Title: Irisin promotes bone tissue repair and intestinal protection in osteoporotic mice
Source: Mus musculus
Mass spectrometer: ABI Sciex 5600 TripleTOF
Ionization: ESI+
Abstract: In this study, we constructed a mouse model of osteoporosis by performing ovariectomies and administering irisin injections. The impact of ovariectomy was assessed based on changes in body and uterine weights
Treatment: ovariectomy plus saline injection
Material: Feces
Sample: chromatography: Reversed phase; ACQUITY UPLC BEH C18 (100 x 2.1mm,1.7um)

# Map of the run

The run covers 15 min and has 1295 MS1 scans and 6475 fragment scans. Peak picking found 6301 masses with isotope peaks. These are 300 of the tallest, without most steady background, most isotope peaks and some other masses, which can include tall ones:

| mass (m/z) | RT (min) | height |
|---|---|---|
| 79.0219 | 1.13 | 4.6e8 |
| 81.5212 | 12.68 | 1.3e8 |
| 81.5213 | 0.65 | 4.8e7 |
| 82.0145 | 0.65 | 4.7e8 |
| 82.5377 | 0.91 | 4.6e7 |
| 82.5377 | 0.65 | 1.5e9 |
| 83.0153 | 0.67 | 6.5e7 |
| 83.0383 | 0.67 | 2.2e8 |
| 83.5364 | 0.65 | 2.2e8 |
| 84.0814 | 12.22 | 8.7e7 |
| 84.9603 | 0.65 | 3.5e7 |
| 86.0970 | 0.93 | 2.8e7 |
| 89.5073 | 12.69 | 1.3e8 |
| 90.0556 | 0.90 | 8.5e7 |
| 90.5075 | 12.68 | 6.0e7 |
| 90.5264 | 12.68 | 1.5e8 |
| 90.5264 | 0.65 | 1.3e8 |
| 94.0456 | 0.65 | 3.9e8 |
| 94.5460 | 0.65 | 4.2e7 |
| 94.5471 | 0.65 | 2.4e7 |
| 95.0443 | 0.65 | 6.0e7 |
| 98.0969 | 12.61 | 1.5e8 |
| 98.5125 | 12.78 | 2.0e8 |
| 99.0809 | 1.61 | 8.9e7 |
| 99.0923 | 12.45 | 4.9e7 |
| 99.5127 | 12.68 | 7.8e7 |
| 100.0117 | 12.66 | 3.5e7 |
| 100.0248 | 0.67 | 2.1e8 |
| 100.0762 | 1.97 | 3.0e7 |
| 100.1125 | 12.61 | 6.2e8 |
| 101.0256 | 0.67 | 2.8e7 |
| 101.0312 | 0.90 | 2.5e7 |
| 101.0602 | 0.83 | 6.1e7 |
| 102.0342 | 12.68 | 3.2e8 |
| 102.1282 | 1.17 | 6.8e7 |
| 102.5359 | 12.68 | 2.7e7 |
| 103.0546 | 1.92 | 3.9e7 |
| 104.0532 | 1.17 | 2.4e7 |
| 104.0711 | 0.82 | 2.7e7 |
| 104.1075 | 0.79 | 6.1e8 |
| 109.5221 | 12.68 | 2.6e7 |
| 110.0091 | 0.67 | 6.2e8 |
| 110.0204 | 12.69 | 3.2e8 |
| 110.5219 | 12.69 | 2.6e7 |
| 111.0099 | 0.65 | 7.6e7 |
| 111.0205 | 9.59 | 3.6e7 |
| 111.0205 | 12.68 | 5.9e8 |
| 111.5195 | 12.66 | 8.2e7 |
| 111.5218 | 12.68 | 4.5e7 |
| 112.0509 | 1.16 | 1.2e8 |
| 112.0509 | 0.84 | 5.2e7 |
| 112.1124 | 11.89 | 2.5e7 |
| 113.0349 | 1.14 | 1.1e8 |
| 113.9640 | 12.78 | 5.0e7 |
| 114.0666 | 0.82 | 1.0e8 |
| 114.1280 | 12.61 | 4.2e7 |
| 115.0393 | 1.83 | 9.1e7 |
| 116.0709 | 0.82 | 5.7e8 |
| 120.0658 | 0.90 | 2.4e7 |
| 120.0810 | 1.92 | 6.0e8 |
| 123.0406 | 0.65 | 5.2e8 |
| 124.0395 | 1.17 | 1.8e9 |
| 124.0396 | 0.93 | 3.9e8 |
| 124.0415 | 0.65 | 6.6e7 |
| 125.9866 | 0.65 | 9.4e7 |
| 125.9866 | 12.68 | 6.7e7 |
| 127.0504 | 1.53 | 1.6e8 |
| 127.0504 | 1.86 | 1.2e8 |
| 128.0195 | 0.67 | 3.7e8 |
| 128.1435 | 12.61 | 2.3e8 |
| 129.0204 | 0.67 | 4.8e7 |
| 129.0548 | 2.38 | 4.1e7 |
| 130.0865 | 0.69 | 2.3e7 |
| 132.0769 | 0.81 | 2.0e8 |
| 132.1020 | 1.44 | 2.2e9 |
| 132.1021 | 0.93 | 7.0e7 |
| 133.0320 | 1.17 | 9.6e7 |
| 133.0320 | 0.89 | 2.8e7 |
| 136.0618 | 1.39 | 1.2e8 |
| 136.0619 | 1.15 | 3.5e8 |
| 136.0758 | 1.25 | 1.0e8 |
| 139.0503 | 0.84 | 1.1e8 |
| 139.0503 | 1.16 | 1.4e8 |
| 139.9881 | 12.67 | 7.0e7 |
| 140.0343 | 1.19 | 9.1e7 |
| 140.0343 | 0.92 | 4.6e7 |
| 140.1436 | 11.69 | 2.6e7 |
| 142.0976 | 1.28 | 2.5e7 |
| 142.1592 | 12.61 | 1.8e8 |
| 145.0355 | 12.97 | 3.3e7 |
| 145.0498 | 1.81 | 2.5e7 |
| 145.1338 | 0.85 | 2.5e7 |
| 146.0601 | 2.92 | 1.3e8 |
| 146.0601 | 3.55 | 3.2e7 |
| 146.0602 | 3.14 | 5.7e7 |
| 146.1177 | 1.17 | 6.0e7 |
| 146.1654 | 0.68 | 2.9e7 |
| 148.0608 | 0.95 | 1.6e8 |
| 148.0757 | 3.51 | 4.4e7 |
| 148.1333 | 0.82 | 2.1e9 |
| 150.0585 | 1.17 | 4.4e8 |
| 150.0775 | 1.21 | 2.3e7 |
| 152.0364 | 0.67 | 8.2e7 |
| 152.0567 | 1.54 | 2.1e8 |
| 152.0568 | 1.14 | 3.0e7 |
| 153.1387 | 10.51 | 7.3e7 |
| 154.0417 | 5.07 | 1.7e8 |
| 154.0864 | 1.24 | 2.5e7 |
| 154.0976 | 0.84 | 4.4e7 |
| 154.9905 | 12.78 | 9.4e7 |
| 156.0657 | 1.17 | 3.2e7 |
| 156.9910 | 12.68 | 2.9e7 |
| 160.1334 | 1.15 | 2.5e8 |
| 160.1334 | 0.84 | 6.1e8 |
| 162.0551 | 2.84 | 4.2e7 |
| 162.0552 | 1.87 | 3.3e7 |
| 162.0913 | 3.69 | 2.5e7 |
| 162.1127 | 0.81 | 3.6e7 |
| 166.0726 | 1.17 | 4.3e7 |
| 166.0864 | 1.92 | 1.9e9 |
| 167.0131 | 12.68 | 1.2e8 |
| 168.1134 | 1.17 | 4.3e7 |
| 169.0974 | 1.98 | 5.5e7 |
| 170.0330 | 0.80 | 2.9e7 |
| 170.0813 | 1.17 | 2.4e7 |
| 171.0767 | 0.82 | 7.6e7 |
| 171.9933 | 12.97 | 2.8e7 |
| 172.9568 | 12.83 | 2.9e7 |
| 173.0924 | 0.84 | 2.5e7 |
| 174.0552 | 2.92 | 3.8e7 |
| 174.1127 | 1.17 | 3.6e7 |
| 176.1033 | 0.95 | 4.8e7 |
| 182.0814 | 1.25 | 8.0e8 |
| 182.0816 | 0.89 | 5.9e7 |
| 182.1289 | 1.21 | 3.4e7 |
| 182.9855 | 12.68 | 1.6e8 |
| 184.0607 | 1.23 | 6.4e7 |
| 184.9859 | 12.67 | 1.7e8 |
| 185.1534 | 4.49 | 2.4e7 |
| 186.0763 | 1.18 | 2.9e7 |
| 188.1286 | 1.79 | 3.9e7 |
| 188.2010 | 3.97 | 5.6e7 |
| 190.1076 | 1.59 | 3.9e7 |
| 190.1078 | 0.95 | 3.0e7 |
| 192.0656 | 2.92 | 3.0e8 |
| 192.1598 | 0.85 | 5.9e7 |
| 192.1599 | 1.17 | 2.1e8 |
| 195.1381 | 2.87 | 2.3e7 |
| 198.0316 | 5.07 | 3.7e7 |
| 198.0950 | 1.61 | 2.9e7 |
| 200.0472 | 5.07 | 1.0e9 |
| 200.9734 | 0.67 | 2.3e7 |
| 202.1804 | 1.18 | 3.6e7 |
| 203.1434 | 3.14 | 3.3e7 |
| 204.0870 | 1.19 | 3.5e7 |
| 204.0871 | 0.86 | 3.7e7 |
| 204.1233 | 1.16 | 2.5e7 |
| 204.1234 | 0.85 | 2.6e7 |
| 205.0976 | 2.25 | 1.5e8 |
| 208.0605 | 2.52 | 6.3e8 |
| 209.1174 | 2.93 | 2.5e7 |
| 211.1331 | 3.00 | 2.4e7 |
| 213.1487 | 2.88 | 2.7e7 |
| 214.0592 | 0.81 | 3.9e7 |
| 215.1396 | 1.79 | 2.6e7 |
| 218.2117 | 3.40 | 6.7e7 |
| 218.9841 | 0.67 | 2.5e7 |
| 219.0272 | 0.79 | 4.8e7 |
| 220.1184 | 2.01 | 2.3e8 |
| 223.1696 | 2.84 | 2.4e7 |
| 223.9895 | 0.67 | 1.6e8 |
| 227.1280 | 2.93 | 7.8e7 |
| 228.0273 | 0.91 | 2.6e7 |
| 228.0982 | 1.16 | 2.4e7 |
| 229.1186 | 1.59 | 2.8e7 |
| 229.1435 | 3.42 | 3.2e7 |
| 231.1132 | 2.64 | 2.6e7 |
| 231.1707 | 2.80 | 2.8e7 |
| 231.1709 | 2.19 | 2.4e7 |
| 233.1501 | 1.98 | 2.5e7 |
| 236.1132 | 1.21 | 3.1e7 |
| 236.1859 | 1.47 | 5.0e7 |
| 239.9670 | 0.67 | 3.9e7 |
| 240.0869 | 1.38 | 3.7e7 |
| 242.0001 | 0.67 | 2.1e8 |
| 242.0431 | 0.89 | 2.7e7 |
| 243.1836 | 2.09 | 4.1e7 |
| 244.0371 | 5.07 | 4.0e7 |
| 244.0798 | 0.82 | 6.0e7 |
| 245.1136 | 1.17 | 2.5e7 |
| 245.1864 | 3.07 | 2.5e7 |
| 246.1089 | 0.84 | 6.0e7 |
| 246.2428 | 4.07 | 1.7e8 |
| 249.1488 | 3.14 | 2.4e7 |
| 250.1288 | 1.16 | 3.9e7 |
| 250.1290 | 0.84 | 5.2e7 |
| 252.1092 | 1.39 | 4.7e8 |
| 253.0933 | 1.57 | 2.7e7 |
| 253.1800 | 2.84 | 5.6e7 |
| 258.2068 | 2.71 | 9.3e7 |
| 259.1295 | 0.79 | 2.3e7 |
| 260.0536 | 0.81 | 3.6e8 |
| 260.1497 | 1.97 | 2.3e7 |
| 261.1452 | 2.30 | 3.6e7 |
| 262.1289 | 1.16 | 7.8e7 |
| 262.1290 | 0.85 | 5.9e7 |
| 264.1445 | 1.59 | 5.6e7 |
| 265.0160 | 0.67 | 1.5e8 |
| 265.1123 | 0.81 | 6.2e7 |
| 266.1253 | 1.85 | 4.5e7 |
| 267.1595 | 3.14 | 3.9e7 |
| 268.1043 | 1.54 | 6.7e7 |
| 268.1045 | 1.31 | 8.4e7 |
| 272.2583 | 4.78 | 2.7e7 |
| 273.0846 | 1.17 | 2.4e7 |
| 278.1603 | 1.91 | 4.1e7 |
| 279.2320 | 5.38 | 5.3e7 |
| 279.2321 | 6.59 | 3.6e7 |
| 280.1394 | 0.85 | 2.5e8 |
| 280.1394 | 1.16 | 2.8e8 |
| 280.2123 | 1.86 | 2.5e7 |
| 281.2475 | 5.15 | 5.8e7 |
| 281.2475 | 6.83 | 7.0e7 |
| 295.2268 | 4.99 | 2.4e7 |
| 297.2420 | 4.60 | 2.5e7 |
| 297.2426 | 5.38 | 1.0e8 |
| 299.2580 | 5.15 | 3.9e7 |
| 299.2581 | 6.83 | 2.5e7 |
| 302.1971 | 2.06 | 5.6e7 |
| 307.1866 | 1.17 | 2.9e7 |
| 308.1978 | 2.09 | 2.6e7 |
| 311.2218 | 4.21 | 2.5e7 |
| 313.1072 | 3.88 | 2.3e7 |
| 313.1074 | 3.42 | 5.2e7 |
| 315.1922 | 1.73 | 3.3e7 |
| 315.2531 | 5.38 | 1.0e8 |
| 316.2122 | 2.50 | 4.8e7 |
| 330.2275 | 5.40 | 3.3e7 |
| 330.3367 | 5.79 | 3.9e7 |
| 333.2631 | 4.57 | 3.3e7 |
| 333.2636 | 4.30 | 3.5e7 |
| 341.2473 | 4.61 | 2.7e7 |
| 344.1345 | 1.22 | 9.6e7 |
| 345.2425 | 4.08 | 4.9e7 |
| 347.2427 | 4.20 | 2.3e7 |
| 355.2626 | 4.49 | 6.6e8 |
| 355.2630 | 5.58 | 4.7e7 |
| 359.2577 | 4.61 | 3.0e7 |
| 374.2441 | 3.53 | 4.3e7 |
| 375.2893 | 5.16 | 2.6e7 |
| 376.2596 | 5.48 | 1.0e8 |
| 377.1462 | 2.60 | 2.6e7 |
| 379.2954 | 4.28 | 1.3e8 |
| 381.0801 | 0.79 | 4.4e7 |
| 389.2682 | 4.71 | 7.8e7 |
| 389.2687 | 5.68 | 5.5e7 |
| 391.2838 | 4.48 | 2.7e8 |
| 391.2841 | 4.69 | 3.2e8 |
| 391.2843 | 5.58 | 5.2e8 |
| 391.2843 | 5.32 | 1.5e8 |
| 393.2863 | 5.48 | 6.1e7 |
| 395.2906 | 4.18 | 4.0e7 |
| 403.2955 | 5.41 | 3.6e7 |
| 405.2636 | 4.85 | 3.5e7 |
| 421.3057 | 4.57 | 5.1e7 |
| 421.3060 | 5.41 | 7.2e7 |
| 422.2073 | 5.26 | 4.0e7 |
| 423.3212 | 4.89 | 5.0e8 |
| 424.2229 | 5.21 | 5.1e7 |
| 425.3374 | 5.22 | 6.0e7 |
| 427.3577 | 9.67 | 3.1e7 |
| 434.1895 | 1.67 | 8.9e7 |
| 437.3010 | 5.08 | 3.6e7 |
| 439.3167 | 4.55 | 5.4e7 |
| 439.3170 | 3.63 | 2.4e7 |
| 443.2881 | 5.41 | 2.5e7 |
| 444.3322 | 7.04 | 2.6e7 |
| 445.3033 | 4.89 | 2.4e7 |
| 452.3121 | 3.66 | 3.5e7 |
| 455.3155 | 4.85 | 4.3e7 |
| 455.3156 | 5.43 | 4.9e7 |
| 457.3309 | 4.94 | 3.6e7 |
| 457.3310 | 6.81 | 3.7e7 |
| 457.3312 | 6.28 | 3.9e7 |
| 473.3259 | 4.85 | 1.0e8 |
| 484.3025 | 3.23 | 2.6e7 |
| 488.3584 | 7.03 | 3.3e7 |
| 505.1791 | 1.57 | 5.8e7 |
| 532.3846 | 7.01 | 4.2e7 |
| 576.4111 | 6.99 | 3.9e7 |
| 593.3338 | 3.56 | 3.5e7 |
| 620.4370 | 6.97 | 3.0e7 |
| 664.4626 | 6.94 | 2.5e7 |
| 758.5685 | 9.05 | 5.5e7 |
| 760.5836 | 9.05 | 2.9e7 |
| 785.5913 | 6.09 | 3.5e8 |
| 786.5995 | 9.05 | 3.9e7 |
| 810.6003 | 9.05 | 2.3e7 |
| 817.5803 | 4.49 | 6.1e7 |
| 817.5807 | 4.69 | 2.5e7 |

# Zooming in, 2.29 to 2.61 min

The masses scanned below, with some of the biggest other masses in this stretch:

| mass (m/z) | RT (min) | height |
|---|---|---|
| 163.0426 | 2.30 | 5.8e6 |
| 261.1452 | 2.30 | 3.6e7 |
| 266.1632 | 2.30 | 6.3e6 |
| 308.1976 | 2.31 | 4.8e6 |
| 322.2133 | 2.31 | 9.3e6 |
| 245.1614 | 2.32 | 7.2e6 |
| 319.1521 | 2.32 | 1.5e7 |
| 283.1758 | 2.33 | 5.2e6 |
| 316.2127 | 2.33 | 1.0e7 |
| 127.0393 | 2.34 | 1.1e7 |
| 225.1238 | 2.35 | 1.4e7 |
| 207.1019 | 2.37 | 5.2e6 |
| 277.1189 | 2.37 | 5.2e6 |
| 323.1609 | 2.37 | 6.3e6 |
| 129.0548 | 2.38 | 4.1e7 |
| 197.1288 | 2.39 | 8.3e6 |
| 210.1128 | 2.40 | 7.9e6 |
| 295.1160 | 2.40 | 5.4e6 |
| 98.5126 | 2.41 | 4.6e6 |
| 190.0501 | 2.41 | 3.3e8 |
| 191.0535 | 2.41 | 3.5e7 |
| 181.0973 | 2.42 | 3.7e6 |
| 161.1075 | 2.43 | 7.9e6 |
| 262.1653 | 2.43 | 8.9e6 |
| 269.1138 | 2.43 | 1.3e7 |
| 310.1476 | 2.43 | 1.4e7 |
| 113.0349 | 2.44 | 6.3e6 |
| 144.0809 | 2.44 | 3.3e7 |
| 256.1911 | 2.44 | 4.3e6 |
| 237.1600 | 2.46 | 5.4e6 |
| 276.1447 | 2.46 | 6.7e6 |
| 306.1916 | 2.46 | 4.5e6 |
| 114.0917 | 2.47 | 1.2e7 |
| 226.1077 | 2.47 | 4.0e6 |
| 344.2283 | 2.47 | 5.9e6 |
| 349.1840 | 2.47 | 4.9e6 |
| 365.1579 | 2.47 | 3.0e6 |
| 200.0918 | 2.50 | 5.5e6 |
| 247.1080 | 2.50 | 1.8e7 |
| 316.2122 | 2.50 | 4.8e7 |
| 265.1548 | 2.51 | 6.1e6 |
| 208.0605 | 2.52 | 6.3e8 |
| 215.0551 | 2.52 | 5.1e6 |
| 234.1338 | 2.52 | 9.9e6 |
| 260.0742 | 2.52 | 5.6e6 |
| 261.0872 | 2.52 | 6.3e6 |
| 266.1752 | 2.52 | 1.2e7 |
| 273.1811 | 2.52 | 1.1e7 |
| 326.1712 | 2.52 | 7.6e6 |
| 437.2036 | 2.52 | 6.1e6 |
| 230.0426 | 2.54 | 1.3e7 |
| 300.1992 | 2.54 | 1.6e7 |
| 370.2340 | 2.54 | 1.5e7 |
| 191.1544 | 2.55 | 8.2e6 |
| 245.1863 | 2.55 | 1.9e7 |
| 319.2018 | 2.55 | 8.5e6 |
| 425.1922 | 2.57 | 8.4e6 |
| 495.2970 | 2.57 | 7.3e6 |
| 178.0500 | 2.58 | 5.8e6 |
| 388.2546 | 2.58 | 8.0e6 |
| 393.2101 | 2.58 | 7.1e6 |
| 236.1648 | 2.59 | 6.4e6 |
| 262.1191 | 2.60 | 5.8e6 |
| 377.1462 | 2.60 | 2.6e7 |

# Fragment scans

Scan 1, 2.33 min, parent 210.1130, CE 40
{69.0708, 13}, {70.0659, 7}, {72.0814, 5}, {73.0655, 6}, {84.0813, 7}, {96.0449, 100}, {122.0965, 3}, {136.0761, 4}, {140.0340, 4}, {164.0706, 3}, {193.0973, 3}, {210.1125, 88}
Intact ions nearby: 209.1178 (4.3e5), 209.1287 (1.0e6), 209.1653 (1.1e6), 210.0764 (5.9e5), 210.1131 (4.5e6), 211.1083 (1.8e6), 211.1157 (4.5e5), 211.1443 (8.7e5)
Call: Peaks explained: 96.0449 C5H6NO+, 84.0813 C5H10N+, 70.0659 C4H8N+, 69.0708 C5H9+. Tentative composition C11H16NO3+.
Chance of each structure for C11H15NO3 [M+H]+: 6-(4-oxo-1-pyridinyl)hexanoic acid, O=C(O)CCCCCn1ccc(=O)cc1 11%; 6-pyridin-3-yloxyhexanoic acid, O=C(O)CCCCCOc1cccnc1 5%; other 84%

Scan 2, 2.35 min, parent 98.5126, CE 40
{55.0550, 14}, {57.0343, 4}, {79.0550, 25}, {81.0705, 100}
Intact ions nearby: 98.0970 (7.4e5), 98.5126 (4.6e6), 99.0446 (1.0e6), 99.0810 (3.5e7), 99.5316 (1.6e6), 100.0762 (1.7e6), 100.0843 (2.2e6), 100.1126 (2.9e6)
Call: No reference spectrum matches. No formula scored well. The spectrum may be mixed.

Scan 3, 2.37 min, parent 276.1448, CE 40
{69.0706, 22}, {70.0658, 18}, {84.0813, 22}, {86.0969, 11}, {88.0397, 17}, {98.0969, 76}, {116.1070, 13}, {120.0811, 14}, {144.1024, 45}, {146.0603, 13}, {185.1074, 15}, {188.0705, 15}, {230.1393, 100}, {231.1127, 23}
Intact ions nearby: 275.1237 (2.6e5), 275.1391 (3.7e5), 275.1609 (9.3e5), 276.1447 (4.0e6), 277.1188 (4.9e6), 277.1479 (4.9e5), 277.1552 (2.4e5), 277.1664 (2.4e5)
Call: Ion C12H22NO6+, likely [M+H]+ of C12H21NO6; structure open. Class: Carboxylic acids and derivatives. A better scan would help confirm this.

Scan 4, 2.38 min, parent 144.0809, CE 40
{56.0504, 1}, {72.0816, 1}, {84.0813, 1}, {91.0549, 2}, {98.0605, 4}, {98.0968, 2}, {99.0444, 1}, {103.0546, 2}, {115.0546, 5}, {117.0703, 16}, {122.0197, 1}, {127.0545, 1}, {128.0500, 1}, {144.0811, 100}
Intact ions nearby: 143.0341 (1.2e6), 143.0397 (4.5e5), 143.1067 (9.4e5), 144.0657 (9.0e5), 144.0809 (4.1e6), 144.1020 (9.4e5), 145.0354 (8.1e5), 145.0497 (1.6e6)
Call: The ion is C10H10N+.

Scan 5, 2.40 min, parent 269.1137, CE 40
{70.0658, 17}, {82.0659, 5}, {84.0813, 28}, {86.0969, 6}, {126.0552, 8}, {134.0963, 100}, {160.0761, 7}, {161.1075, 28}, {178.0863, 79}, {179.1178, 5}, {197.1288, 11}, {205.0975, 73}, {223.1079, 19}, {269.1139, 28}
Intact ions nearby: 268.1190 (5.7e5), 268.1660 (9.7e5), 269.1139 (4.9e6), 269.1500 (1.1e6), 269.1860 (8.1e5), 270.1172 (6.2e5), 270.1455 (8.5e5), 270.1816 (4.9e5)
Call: Assigned product ions: 223.1079 C11H15N2O3+, 205.0975 C11H13N2O2+, 178.0863 C10H12NO2+, 161.1075 C10H13N2+, 134.0963 C9H12N+, 84.0813 C5H10N+. Ion C12H17N2O5+, likely [M+H]+ of C12H16N2O5; structure open. Class: Carboxylic acids and derivatives.
Chance of each structure for C12H16N2O5 [M+H]+: NC(CCCCn1c(C=O)ccc1C(=O)O)C(=O)O (in silico) 18%; other 82%

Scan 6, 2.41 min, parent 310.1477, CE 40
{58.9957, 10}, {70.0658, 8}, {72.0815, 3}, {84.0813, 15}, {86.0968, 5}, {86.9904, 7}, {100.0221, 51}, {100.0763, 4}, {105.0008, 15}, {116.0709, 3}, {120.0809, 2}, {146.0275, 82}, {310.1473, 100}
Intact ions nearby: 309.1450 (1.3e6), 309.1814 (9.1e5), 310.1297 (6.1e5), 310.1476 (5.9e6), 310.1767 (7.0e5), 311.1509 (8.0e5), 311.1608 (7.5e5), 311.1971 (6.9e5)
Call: Fragments: 146.0275 C5H8NO2S+, 100.0221 C4H6NS+, 84.0813 C5H10N+. Formula only (level 4): C16H23NO3S, [M+H]+.

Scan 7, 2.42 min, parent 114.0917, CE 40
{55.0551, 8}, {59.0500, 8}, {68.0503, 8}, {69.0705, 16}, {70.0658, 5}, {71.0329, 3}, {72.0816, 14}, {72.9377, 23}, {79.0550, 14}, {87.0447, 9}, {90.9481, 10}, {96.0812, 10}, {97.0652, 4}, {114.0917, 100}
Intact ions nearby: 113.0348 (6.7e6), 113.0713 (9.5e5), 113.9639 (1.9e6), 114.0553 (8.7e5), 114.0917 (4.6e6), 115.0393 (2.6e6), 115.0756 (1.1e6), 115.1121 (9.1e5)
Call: Assigned ions: 79.0550 C6H7+, 72.0816 C4H10N+, 69.0705 C5H9+. Tentatively Caprolactam, OC1=NCCCCC1 (C6H11NO, [M+H]+).
Chance of each structure: Caprolactam, OC1=NCCCCC1 as [M+H]+ 66%; Aminocaproic acid, NCCCCCC(=O)O as [M+H-H2O]+ 4%; other 30%

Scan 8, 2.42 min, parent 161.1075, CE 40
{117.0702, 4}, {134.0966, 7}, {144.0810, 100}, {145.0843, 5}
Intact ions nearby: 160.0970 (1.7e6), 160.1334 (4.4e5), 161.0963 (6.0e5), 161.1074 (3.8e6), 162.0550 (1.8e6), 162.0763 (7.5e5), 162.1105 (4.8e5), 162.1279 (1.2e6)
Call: Fragments: 144.0810 C10H10N+, 134.0966 C9H12N+. The ion is C10H13N2+. Class: Indoles and derivatives.

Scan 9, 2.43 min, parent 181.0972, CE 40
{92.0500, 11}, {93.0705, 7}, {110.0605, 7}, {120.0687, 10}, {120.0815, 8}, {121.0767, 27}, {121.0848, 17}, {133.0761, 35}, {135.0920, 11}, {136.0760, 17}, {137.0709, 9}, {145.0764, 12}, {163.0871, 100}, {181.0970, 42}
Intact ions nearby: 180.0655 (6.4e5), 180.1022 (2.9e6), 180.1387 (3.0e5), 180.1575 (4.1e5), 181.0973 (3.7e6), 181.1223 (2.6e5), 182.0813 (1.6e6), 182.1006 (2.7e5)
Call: Peaks explained: 163.0871 C9H11N2O+, 133.0761 C8H9N2+. The ion is C9H13N2O2+.

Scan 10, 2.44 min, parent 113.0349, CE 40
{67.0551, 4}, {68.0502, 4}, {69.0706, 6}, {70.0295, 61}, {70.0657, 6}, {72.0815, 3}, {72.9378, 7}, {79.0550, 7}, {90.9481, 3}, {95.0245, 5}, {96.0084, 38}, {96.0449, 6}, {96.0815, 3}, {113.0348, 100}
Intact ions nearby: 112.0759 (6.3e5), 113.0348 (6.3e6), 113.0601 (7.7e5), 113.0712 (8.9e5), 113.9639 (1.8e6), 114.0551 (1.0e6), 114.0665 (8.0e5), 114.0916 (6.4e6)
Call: Fragment formulas: 96.0084 C4H2NO2+, 95.0245 C4H3N2O+, 70.0295 C3H4NO+. Ion C4H5N2O2+, likely [M+H]+ of C4H4N2O2; structure open.
Chance of each structure for C4H4N2O2 [M+H]+: Uracil, O=c1cc[nH]c(=O)[nH]1 19%; other 81%

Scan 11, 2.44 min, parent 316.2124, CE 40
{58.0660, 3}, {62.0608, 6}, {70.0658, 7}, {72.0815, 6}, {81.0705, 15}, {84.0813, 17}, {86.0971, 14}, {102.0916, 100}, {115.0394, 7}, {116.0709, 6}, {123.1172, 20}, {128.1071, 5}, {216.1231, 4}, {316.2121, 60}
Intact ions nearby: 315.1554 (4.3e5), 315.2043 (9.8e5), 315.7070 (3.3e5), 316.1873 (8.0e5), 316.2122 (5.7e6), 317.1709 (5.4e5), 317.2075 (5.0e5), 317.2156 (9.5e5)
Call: Peaks explained: 123.1172 C9H15+, 102.0916 C5H12NO+, 86.0971 C5H12N+, 84.0813 C5H10N+, 81.0705 C6H9+, 70.0658 C4H8N+. Ion C16H30NO5+, likely [M+H]+ of C16H29NO5; structure open. Class: Fatty Acyls.
Chance of each structure for C16H29NO5 [M+H]+: COC(=O)CCC(=O)OCCN1C(C)(C)CC(O)CC1(C)C 10%; CC1(C)CC(OC(=O)CCCC(=O)O)CC(C)(C)N1CCO (in silico) 4%; COC(=O)CCC(=O)OC1CC(C)(C)N(CCO)C(C)(C)C1 (in silico) 4%; other 82%

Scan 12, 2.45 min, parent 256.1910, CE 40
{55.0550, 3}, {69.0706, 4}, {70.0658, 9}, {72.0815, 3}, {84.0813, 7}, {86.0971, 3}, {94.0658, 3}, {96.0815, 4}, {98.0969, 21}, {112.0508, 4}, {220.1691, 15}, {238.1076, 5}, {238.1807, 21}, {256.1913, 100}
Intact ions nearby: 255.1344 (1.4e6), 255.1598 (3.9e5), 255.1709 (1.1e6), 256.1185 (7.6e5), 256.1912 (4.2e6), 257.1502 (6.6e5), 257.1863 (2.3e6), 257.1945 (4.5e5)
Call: Assigned product ions: 238.1807 C14H24NO2+, 98.0969 C6H12N+, 70.0658 C4H8N+. The ion is C14H26NO3+.

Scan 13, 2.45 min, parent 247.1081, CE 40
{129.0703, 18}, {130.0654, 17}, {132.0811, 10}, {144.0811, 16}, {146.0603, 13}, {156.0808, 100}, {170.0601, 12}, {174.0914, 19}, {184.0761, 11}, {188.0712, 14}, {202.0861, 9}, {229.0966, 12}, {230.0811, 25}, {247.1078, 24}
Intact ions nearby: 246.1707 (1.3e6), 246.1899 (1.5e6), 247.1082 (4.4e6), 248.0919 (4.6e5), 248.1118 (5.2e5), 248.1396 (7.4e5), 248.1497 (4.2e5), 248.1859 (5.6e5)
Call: Peaks explained: 230.0811 C13H12NO3+, 174.0914 C11H12NO+, 156.0808 C11H10N+, 144.0811 C10H10N+, 130.0654 C9H8N+, 129.0703 C10H9+. Ion C13H15N2O3+, likely [M+H]+ of C13H14N2O3; structure open.
Chance of each structure for C13H14N2O3 [M+H]+: O=C(O)C1Cc2c([nH]c3ccccc23)C(CO)N1 43%; 2-amino-5-(1H-indol-3-yl)-4-oxopentanoic acid, NC(CC(=O)Cc1c[nH]c2ccccc12)C(=O)O 4%; other 53%

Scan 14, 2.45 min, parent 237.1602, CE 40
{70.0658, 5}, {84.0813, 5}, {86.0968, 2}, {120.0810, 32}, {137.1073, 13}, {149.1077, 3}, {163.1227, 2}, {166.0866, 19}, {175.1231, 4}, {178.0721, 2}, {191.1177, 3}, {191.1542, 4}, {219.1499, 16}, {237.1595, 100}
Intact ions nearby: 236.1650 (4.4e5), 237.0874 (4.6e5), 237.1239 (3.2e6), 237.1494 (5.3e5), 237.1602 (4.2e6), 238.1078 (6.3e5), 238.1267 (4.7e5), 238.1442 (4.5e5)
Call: Assigned ions: 219.1499 C13H19N2O+, 166.0866 C9H12NO2+, 137.1073 C8H13N2+, 120.0810 C8H10N+. The ion is C13H21N2O2+.

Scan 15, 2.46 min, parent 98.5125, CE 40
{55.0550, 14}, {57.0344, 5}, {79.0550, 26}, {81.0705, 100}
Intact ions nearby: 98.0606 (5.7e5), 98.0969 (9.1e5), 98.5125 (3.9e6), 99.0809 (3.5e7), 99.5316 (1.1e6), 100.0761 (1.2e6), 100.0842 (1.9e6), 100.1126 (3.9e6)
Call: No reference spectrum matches. No formula scored well. The spectrum may be mixed.

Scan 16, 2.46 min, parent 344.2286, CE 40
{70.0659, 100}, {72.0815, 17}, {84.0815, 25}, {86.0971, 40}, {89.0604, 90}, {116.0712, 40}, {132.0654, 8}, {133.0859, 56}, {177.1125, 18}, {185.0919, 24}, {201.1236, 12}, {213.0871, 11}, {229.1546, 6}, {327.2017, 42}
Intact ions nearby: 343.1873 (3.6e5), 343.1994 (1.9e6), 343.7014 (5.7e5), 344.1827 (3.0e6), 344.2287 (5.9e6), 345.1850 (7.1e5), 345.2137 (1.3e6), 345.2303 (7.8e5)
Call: Fragments: 327.2017 C14H31O8+, 177.1125 C8H17O4+, 133.0859 C6H13O3+, 89.0604 C4H9O2+. The ion is C14H34NO8+. Class: Organooxygen compounds.

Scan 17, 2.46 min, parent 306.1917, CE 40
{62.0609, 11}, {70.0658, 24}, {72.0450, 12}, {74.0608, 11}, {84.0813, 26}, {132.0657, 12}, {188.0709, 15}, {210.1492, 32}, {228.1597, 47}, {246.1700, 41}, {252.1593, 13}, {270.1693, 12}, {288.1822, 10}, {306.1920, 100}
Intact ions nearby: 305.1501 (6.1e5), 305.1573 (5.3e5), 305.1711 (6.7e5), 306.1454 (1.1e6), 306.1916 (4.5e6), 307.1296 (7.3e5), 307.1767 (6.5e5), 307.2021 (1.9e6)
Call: Assigned product ions: 246.1700 C12H24NO4+, 228.1597 C12H22NO3+, 210.1492 C12H20NO2+. Ion C14H28NO6+, likely [M+H]+ of C14H27NO6; structure open.

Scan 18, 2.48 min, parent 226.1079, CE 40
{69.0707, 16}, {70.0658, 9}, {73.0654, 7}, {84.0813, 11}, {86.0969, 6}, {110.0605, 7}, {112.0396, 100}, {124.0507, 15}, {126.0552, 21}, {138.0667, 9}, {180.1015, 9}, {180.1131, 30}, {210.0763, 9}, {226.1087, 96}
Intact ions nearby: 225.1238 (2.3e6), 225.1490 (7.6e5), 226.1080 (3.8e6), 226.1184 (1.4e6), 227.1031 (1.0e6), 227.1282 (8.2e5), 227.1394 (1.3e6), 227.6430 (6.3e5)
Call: Peaks explained: 126.0552 C6H8NO2+, 112.0396 C5H6NO2+, 69.0707 C5H9+. Tentative composition C11H16NO4+.

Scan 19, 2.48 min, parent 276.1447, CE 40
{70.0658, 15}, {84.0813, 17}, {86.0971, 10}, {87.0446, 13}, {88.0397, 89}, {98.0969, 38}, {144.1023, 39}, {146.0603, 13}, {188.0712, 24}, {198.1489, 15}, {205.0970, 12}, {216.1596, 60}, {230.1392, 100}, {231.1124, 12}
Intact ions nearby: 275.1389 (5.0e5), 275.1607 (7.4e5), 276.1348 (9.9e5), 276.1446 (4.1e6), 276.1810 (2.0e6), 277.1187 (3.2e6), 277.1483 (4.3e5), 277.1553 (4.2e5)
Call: Assigned product ions: 230.1392 C11H20NO4+, 88.0397 C3H6NO2+. Ion C12H22NO6+, likely [M+H]+ of C12H21NO6; structure open. Class: Carboxylic acids and derivatives.

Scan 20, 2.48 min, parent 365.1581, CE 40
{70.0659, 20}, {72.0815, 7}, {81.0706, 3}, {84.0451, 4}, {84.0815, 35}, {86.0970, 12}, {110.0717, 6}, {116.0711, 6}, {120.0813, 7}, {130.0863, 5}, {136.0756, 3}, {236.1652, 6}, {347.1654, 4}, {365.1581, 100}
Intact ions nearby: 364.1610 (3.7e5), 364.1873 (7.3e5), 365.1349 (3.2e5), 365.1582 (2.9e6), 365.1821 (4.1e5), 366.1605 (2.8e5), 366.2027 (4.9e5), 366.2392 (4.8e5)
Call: Appears at about the same time as scan 16, and together they fit one molecule, C14H30O8, as [M+NH4]+ there and [M+K]+ here. Going by this scan only: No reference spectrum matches. Candidate ion formulas, none certain: C13H26N4O6P+, score 0.13. Low-mass fragments fit 120.0813 C8H10N+, 86.0970 C5H12N+, 84.0815 C5H10N+, 72.0815 C4H10N+, 70.0659 C4H8N+.

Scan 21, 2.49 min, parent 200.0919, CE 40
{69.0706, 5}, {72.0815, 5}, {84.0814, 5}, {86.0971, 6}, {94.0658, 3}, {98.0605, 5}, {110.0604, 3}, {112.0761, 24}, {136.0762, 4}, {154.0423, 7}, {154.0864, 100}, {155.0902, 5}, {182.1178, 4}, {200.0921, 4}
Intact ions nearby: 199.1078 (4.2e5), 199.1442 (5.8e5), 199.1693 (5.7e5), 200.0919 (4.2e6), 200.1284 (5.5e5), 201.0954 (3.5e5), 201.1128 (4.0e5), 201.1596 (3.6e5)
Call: The ion is C9H14NO4+.
Chance of each structure for C9H13NO4 [M+H]+: 1-(2-oxopropanoyl)piperidine-2-carboxylic acid, CC(=O)C(=O)N1CCCCC1C(=O)O 17%; 3-hydroxy-2-(pent-4-ynoylamino)butanoic acid, C#CCCC(=O)NC(C(=O)O)C(C)O 5%; C#CCCCC(=O)NC(CO)C(=O)O (in silico) 3%; other 75%

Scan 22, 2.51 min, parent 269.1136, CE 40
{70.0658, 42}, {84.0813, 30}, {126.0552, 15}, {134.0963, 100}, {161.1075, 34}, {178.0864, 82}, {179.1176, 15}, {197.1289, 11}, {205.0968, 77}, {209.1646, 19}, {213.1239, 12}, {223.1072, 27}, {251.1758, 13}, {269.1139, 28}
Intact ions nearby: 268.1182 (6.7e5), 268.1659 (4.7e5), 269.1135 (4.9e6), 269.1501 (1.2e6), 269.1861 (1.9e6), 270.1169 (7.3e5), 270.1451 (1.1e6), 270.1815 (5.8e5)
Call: Fragments: 178.0864 C10H12NO2+, 134.0963 C9H12N+. Ion C12H17N2O5+, likely [M+H]+ of C12H16N2O5; structure open. Class: Carboxylic acids and derivatives.
Chance of each structure for C12H16N2O5 [M+H]+: NC(CCCCn1c(C=O)ccc1C(=O)O)C(=O)O (in silico) 18%; other 82%

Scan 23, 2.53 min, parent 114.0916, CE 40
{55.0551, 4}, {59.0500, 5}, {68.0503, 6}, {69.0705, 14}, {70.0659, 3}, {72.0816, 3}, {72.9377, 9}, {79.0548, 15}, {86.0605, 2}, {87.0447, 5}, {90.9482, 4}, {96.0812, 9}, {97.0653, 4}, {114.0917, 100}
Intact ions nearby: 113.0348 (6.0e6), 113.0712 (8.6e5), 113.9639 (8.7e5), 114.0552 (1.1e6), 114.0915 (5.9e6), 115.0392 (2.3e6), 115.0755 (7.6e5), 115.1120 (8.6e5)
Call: Peaks explained: 96.0812 C6H10N+, 79.0548 C6H7+, 69.0705 C5H9+. The ion is C6H12NO+. Possibly formed in the source.

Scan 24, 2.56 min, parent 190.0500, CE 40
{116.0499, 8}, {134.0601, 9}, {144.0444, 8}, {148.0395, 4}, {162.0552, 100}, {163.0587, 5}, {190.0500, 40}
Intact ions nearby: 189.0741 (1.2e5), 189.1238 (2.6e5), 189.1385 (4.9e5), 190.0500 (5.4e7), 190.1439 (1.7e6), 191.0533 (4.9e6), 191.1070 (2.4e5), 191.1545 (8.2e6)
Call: Assigned product ions: 162.0552 C9H8NO2+, 144.0444 C9H6NO+, 134.0601 C8H8NO+, 116.0499 C8H6N+. The ion is C10H8NO3+. Class: Quinolines and derivatives.

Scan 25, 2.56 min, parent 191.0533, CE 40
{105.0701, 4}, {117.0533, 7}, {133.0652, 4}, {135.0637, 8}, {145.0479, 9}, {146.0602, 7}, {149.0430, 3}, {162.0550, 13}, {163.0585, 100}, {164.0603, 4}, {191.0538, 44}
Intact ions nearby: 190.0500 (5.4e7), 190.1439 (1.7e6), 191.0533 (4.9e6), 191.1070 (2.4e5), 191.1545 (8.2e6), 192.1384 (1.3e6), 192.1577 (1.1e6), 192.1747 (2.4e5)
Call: The ion is C10H8NO3+. The selected precursor is its M+1 isotope peak. The spectrum may be mixed.

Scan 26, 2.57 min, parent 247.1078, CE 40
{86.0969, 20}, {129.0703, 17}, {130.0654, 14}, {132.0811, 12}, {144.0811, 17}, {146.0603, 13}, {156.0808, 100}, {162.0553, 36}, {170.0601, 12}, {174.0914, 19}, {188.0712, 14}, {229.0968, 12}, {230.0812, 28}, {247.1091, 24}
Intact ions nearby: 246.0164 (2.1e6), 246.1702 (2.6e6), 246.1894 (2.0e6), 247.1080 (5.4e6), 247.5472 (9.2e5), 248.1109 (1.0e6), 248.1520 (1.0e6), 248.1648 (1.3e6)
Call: Peaks explained: 230.0812 C13H12NO3+, 162.0553 C9H8NO2+, 156.0808 C11H10N+. Ion C13H15N2O3+, likely [M+H]+ of C13H14N2O3; structure open.
Chance of each structure for C13H14N2O3 [M+H]+: O=C(O)C1Cc2c([nH]c3ccccc23)C(CO)N1 43%; 2-amino-5-(1H-indol-3-yl)-4-oxopentanoic acid, NC(CC(=O)Cc1c[nH]c2ccccc12)C(=O)O 4%; other 53%

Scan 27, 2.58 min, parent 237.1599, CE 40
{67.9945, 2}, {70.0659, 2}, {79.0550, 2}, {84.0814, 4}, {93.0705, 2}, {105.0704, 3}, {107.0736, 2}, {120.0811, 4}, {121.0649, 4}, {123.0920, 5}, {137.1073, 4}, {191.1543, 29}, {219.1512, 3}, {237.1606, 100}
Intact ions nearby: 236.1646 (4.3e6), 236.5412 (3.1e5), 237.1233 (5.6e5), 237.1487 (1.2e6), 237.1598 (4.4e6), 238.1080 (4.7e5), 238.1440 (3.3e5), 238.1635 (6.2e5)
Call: Fragment formulas: 191.1543 C12H19N2+, 123.0920 C7H11N2+, 84.0814 C5H10N+. The ion is C13H21N2O2+.

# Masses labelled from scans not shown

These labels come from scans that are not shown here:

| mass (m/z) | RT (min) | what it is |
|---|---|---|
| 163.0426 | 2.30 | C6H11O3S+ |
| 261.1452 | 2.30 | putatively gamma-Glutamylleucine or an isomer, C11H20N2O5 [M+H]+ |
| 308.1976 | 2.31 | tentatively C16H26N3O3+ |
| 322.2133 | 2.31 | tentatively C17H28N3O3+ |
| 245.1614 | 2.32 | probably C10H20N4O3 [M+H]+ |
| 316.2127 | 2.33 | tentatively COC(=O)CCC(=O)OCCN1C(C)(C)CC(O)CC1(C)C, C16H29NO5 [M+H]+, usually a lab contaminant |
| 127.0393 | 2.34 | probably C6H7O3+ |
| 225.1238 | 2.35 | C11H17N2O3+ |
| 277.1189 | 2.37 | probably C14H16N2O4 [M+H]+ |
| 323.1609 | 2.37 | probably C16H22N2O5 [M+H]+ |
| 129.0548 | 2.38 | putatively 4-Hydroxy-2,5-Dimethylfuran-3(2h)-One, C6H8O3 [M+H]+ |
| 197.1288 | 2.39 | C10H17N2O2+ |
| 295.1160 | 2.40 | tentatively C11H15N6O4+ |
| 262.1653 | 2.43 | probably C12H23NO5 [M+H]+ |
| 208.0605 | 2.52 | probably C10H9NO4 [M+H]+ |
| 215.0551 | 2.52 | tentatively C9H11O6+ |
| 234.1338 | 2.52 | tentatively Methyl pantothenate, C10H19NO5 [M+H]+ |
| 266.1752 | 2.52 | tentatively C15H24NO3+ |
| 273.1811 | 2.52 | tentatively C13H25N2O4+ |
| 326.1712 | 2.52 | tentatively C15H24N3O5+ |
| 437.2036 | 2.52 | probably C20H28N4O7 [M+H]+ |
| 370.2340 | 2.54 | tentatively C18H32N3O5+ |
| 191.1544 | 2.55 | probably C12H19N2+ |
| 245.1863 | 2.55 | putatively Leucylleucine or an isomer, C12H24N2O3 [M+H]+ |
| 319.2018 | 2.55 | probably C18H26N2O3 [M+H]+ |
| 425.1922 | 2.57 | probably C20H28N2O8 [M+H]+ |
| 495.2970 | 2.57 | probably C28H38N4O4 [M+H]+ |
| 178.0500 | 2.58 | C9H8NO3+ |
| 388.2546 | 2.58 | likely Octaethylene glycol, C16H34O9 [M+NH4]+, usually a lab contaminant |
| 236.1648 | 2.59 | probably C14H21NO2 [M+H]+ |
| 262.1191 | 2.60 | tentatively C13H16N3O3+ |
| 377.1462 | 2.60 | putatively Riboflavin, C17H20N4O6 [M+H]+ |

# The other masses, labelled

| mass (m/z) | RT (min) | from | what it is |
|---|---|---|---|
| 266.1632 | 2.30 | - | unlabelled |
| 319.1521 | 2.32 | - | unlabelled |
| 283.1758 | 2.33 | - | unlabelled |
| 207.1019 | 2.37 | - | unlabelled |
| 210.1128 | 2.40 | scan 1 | tentatively C11H16NO3+ |
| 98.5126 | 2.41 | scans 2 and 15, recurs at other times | unlabelled (perhaps background, or a peak's tail) |
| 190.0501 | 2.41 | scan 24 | C10H8NO3+ |
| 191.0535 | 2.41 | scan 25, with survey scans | probably an isotope peak of 190.0501 |
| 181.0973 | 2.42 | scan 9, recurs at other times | C9H13N2O2+ (perhaps background, or a peak's tail) |
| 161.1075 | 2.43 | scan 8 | C10H13N2+ |
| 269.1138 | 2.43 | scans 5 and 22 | probably C12H16N2O5 [M+H]+ |
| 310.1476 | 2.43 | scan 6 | probably C16H23NO3S [M+H]+ |
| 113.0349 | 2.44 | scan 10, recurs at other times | probably C4H4N2O2 [M+H]+ (perhaps background, or a peak's tail) |
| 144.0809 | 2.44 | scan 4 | C10H10N+ |
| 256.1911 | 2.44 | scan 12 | C14H26NO3+ |
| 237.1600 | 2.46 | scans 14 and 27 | C13H21N2O2+ |
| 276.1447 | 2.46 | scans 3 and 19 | probably C12H21NO6 [M+H]+ |
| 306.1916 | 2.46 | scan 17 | probably C14H27NO6 [M+H]+ |
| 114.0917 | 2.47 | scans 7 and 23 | tentatively Caprolactam, C6H11NO [M+H]+, usually a lab contaminant |
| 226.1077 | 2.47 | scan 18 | tentatively C11H16NO4+ |
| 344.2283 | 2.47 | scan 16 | C14H34NO8+, which with 349.1840 and 365.1579 fits [M+NH4]+ of C14H30O8 |
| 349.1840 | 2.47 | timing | probably [M+Na]+ of the molecule that gives 344.2283 (C14H30O8) |
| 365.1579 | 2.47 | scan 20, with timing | probably [M+K]+ of the molecule that gives 344.2283 (C14H30O8) |
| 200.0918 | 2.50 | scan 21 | C9H14NO4+ |
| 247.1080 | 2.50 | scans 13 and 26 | probably C13H14N2O3 [M+H]+ |
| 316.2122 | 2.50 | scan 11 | probably C16H29NO5 [M+H]+ |
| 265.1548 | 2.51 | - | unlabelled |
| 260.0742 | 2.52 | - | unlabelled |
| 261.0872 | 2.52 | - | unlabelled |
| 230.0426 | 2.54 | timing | probably [M+Na]+ of the molecule that gives 208.0605 (C10H9NO4) |
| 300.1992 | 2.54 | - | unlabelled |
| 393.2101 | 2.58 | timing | probably [M+Na]+ of the molecule that gives 388.2546 (likely Octaethylene glycol), usually a lab contaminant |

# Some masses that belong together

- At 2.47 min, 3 masses probably come from one molecule, C14H30O8: 344.2283 [M+NH4]+, 349.1840 [M+Na]+ and 365.1579 [M+K]+.
- At 2.52 min, 2 masses probably come from one molecule, C10H9NO4: 208.0605 [M+H]+ and 230.0426 [M+Na]+.
- At 2.58 min, 2 masses probably come from one molecule, likely Octaethylene glycol (C16H34O9), usually a lab contaminant: 388.2546 [M+NH4]+ and 393.2101 [M+Na]+.